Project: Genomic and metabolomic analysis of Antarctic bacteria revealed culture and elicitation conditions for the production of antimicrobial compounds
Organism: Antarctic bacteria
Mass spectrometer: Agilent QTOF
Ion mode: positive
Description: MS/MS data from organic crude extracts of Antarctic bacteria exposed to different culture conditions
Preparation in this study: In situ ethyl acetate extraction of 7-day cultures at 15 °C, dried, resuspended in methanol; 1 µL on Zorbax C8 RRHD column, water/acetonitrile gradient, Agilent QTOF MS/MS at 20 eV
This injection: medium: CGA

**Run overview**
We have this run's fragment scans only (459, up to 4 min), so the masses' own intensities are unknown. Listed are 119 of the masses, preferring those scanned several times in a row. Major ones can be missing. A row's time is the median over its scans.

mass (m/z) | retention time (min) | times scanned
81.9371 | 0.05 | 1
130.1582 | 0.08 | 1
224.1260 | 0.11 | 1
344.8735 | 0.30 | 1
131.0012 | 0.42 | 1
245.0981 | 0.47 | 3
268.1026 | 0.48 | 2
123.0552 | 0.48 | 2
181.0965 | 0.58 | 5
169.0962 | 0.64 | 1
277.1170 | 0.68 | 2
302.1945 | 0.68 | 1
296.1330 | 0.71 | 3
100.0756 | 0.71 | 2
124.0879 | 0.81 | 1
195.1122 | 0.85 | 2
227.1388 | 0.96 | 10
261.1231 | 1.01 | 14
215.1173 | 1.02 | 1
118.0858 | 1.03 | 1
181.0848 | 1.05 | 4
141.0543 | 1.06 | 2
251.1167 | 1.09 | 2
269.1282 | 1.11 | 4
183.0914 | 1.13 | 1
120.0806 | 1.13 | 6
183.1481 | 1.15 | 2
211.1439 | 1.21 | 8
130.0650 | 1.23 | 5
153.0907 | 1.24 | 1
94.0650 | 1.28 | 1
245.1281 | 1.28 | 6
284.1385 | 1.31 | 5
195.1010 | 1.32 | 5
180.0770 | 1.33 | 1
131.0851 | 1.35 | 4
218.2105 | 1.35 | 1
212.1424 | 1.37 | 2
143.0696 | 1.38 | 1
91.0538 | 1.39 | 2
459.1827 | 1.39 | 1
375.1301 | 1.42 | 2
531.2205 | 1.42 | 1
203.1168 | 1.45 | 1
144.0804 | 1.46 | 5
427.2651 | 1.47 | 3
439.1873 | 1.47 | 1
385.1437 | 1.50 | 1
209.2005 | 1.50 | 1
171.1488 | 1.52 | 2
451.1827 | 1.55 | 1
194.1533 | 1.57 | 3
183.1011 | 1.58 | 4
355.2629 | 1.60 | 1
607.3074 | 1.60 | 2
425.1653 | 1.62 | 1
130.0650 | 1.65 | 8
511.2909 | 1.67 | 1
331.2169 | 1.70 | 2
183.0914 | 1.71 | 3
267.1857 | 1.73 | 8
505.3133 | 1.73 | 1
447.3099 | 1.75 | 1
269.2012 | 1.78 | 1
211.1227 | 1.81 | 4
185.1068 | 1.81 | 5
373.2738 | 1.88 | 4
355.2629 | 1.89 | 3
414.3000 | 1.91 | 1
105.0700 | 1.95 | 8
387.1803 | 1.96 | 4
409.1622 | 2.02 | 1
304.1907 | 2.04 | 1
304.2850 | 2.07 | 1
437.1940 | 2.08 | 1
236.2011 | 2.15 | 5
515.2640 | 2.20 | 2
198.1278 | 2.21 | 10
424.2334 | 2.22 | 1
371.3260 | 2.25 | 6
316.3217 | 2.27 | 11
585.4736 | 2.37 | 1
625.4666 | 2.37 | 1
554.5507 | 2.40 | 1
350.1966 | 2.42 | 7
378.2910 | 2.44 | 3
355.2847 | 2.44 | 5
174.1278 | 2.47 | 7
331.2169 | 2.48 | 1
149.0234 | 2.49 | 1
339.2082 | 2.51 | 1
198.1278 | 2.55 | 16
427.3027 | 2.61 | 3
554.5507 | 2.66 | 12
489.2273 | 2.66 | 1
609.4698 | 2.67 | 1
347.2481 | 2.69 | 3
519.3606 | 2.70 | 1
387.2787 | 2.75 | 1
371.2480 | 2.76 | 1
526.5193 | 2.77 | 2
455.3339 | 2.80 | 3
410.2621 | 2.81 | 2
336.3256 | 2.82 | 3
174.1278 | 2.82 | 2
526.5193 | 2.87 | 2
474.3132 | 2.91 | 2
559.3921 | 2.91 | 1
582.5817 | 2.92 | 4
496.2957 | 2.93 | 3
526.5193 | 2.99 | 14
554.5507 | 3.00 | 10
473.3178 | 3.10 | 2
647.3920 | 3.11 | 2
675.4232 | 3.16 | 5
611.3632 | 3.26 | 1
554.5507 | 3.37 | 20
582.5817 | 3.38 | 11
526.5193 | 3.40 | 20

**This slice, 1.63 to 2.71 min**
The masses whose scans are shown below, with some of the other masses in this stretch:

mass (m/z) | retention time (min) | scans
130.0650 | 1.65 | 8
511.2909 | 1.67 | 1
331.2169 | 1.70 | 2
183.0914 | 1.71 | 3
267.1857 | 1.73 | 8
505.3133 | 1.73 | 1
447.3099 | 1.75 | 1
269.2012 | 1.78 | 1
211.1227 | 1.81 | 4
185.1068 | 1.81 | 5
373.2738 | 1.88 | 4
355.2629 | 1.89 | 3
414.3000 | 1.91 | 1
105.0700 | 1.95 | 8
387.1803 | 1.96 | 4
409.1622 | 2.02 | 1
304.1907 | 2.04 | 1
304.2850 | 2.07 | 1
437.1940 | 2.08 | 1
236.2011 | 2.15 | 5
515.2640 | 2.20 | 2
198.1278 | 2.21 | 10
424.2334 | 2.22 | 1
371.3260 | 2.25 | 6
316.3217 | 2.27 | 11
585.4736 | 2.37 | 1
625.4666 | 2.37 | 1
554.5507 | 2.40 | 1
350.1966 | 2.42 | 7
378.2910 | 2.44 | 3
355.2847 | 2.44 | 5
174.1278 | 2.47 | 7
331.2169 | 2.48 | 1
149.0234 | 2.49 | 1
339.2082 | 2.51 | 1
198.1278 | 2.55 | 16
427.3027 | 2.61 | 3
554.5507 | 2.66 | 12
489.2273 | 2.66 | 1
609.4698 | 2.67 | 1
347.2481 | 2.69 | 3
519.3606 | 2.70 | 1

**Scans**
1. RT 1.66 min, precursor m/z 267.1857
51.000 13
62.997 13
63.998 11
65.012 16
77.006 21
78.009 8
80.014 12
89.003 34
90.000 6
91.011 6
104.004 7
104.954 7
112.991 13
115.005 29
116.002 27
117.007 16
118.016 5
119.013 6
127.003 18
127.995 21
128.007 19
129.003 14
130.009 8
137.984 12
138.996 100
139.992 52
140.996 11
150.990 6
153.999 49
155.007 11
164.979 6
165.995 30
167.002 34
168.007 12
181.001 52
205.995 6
Ion formula probably C18H23N2+. A better scan would help confirm this. Some main peaks are unassigned, so the spectrum may be mixed.

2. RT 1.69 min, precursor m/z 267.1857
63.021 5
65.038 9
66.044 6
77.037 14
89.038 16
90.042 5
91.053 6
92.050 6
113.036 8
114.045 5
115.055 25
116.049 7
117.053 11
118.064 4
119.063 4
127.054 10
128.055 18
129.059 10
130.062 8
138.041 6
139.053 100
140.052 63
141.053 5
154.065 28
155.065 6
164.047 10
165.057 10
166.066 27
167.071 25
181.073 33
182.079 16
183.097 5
Probably not a sample metabolite as such: calcium adduct ion, CaC14H29NO+.

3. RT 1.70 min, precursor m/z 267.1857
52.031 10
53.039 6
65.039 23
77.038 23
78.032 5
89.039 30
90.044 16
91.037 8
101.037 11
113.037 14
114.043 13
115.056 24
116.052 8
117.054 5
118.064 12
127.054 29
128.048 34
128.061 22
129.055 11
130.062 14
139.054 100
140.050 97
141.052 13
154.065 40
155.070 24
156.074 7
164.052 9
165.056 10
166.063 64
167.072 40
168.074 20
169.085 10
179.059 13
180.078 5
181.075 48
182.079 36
Probably not a sample metabolite as such: calcium adduct ion, CaC14H29NO+.

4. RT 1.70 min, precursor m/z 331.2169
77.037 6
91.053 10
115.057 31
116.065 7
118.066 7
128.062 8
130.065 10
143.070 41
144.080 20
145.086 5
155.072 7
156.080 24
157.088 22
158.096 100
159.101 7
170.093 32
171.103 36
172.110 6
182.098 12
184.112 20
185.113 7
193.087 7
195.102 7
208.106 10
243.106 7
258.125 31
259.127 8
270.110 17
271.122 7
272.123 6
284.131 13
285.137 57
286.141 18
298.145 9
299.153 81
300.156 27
[M]+ of C23H27N2; best candidate, uncertain: CN1C(=CC2=[N+](C)c3ccccc3C2(C)C)C(C)(C)c2ccccc21. Some main peaks are unassigned, so the spectrum may be mixed.

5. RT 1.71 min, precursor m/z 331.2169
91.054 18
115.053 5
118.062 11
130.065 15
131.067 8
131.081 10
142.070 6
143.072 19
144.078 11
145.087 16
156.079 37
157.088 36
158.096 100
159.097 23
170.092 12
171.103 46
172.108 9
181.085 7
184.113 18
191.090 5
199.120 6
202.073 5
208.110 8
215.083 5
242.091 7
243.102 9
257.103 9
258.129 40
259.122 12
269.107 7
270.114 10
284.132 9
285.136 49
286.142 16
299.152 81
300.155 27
[M]+ of C23H27N2; best candidate, uncertain: CN1C(=CC2=[N+](C)c3ccccc3C2(C)C)C(C)(C)c2ccccc21.
Candidates for C23H27N2 [M]+, with the chance of each:
- CN1C(=CC2=[N+](C)c3ccccc3C2(C)C)C(C)(C)c2ccccc21 0.60
- none of these 0.40

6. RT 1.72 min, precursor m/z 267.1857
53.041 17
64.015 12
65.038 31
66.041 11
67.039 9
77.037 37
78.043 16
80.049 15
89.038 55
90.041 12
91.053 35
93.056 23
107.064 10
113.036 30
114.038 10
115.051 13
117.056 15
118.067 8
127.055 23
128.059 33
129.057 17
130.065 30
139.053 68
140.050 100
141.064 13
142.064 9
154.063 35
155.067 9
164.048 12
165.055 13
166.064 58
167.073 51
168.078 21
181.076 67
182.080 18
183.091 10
Probably not a sample metabolite as such: calcium adduct ion, CaC14H29NO+.

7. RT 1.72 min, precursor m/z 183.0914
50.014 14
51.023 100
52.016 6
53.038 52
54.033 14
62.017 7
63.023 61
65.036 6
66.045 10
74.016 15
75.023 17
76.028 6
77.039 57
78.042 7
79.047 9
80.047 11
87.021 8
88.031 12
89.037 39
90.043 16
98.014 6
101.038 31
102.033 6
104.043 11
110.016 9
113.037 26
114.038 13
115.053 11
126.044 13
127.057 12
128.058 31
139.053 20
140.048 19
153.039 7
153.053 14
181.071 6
Ion C12H11N2+, likely [M+H]+ of C12H10N2; structure open.
Candidates for C12H10N2 [M+H]+, with the chance of each:
- 5,10-dihydrophenazine, c1ccc2c(c1)Nc1ccccc1N2 0.07
- 9H-carbazol-3-amine, Nc1ccc2[nH]c3ccccc3c2c1 0.05
- none of these 0.88

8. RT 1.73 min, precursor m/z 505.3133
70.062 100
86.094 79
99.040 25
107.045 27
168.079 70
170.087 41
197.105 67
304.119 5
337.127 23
Ion formula probably C29H45O7+. A better scan would help confirm this. Some main peaks are unassigned, so the spectrum may be mixed.

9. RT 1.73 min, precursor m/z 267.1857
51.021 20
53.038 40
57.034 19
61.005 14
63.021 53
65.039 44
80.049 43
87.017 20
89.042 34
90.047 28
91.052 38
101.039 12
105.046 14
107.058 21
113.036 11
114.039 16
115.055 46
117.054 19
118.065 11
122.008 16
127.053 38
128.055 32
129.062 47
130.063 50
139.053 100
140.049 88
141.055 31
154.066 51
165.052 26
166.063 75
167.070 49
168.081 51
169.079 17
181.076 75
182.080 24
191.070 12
Probably not a sample metabolite as such: calcium adduct ion, CaC14H29NO+.

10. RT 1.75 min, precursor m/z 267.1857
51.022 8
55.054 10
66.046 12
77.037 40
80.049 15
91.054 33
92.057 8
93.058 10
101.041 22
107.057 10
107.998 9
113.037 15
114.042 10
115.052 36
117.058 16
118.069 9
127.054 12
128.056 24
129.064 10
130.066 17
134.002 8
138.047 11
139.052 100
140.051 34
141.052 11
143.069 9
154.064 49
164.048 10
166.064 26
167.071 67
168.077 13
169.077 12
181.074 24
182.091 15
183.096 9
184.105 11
Probably not a sample metabolite as such: calcium adduct ion, CaC14H29NO+.

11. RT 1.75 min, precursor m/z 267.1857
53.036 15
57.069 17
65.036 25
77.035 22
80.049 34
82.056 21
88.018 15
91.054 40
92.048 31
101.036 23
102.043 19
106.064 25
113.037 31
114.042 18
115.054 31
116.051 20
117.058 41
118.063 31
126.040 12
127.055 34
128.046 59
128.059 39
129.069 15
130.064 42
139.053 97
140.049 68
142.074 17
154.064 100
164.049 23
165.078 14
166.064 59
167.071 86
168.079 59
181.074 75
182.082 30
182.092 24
Probably not a sample metabolite as such: calcium adduct ion, CaC14H29NO+.

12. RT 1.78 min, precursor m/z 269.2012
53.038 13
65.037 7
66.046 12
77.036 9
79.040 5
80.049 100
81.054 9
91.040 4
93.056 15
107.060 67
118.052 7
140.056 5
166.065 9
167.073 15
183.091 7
Fragments: 107.060 C6H7N2+, 80.049 C5H6N+, 65.037 C5H5+, 53.038 C4H5+. Likely 6PPD, CC(C)CC(C)Nc1ccc(Nc2ccccc2)cc1 (C18H24N2, [M+H]+). Likely class: Organonitrogen compounds.
Candidates for C18H24N2 [M+H]+, with the chance of each:
- 6PPD, CC(C)CC(C)Nc1ccc(Nc2ccccc2)cc1 0.89
- 4-N-hexan-2-yl-1-N-phenylbenzene-1,4-diamine, CCCCC(C)Nc1ccc(Nc2ccccc2)cc1 0.04
- none of these 0.07

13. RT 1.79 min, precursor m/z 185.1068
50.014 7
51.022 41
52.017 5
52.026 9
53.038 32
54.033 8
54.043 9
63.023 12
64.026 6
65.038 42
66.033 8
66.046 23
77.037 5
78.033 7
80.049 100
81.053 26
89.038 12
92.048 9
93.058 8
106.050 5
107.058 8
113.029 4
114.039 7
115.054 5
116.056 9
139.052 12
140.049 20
Fragments: 140.049 C10H6N+, 139.052 C11H7+, 80.049 C5H6N+, 65.038 C5H5+, 53.038 C4H5+, 51.022 C4H3+. Ion C12H13N2+, likely [M+H]+ of C12H12N2; structure open.

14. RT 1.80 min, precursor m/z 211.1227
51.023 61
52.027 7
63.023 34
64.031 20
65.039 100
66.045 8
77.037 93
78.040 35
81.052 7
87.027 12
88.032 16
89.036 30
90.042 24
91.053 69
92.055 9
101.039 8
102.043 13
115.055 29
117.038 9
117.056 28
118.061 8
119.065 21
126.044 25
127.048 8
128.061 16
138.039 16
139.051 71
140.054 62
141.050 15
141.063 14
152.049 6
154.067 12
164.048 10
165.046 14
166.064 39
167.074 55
Ion C14H15N2+, likely [M+H]+ of C14H14N2; structure open.

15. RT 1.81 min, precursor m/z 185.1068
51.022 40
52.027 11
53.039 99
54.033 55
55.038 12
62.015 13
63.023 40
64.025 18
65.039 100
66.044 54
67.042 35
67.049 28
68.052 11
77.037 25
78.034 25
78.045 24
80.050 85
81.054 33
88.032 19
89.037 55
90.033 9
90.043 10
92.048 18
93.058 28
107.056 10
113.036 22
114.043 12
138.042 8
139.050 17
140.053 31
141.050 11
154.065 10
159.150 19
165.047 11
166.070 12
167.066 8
Fragments: 80.050 C5H6N+, 65.039 C5H5+, 53.039 C4H5+. Ion C12H13N2+, likely [M+H]+ of C12H12N2; structure open.

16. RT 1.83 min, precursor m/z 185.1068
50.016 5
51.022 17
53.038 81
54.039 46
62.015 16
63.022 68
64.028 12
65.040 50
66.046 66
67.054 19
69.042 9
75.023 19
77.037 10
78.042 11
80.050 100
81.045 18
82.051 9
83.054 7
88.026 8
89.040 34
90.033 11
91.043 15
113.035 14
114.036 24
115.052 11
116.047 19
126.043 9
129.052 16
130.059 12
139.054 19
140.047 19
Fragments: 80.050 C5H6N+, 63.022 C5H3+, 53.038 C4H5+. Ion C12H13N2+, likely [M+H]+ of C12H12N2; structure open.

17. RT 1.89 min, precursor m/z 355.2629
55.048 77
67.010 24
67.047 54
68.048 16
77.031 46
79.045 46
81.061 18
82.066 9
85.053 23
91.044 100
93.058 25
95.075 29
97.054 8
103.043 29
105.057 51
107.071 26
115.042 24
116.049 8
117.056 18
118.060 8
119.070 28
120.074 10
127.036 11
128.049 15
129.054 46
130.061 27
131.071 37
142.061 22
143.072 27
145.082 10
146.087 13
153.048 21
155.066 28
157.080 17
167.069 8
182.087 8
Ion formula probably C24H35O2+. This ion alone may not settle the call. Some main peaks are unassigned, so the spectrum may be mixed.

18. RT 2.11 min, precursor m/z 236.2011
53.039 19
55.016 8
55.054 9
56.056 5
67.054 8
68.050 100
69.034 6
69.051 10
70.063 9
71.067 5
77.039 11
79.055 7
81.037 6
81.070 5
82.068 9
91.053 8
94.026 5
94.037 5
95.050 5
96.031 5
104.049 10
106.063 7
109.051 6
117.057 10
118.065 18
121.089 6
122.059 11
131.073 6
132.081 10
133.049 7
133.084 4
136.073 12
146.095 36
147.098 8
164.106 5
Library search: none. Formula candidates: C15H26NO+ 0.42. Small ions: 77.039 C6H5+, 68.050 C4H6N+, 55.054 C4H7+, 55.016 C3H3O+, 53.039 C4H5+.

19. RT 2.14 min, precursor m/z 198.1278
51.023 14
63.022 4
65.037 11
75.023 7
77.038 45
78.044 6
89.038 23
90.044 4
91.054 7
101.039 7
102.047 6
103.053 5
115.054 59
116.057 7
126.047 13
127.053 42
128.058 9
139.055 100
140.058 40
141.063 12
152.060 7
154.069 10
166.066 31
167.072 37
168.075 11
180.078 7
Ion formula probably C14H16N+.

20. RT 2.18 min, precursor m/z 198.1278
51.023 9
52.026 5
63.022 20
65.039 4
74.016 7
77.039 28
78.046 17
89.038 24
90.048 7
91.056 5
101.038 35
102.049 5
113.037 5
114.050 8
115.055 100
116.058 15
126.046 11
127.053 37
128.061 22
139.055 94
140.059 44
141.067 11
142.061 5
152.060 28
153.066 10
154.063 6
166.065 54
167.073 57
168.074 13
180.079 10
Fragment formulas: 139.055 C11H7+, 115.055 C9H7+. Ion formula probably C14H16N+.

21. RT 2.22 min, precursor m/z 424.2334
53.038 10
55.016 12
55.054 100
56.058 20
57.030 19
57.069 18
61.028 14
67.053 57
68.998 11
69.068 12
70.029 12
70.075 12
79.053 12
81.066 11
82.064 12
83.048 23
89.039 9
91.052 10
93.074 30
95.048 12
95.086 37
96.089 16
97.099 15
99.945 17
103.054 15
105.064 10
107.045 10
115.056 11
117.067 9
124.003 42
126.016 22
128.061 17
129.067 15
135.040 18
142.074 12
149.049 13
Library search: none. Formula: undetermined. Small ions: 95.086 C7H11+, 70.029 C3H4NO+, 61.028 C2H5O2+, 57.069 C4H9+, 55.054 C4H7+.

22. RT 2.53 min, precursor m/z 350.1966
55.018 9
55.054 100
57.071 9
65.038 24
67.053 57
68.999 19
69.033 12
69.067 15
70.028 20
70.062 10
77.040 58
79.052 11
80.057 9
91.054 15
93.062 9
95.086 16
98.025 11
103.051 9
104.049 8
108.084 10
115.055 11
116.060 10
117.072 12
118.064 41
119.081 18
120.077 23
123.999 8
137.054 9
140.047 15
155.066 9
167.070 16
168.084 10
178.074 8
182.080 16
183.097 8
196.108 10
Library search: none. Formula: undetermined. Small ions: 95.086 C7H11+, 70.028 C3H4NO+, 57.071 C4H9+, 55.054 C4H7+, 55.018 C3H3O+.

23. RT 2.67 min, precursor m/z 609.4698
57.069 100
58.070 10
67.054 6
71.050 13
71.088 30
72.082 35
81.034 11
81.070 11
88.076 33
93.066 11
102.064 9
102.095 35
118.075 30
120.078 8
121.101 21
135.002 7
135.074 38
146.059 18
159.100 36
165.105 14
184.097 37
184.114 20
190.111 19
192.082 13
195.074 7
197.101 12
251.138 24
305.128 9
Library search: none. Formula: undetermined. Small ions: 88.076 C4H10NO+, 81.070 C6H9+, 57.069 C4H9+.

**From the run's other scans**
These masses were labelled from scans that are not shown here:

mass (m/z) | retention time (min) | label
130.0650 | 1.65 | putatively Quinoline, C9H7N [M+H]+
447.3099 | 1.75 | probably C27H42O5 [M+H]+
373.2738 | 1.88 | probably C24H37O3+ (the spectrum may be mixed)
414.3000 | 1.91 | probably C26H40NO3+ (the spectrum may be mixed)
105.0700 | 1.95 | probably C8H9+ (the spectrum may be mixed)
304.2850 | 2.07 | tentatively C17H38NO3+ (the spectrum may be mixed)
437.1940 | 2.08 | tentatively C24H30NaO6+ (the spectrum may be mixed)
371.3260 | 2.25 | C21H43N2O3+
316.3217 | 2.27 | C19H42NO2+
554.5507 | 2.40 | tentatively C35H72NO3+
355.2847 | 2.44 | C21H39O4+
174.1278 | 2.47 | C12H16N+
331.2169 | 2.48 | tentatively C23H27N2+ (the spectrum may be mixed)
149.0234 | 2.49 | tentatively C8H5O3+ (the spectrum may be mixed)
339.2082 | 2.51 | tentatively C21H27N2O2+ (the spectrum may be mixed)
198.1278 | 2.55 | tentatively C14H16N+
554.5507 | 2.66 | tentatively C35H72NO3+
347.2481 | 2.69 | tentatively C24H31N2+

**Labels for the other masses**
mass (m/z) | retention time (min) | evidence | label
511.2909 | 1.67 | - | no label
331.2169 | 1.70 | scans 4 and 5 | tentatively CN1C(=CC2=[N+](C)c3ccccc3C2(C)C)C(C)(C)c2ccccc21, C23H27N2 [M]+ (the spectrum may be mixed), usually a lab contaminant
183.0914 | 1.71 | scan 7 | probably C12H10N2 [M+H]+
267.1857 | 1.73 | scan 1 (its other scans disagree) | tentatively C18H23N2+ (the spectrum may be mixed)
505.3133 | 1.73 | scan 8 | tentatively C29H45O7+ (the spectrum may be mixed)
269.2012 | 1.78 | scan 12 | likely 6PPD, C18H24N2 [M+H]+, usually a lab contaminant
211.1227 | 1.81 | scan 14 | probably C14H14N2 [M+H]+
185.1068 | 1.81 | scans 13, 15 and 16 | probably C12H12N2 [M+H]+
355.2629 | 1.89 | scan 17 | tentatively C24H35O2+ (the spectrum may be mixed)
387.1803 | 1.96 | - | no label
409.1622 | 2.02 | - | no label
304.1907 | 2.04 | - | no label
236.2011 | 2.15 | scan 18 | no label
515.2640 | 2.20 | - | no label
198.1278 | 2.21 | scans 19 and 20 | tentatively C14H16N+
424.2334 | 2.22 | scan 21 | no label
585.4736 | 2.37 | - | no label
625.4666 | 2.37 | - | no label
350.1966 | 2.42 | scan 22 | no label
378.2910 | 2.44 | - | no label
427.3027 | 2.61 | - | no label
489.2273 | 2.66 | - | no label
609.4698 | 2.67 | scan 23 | no label
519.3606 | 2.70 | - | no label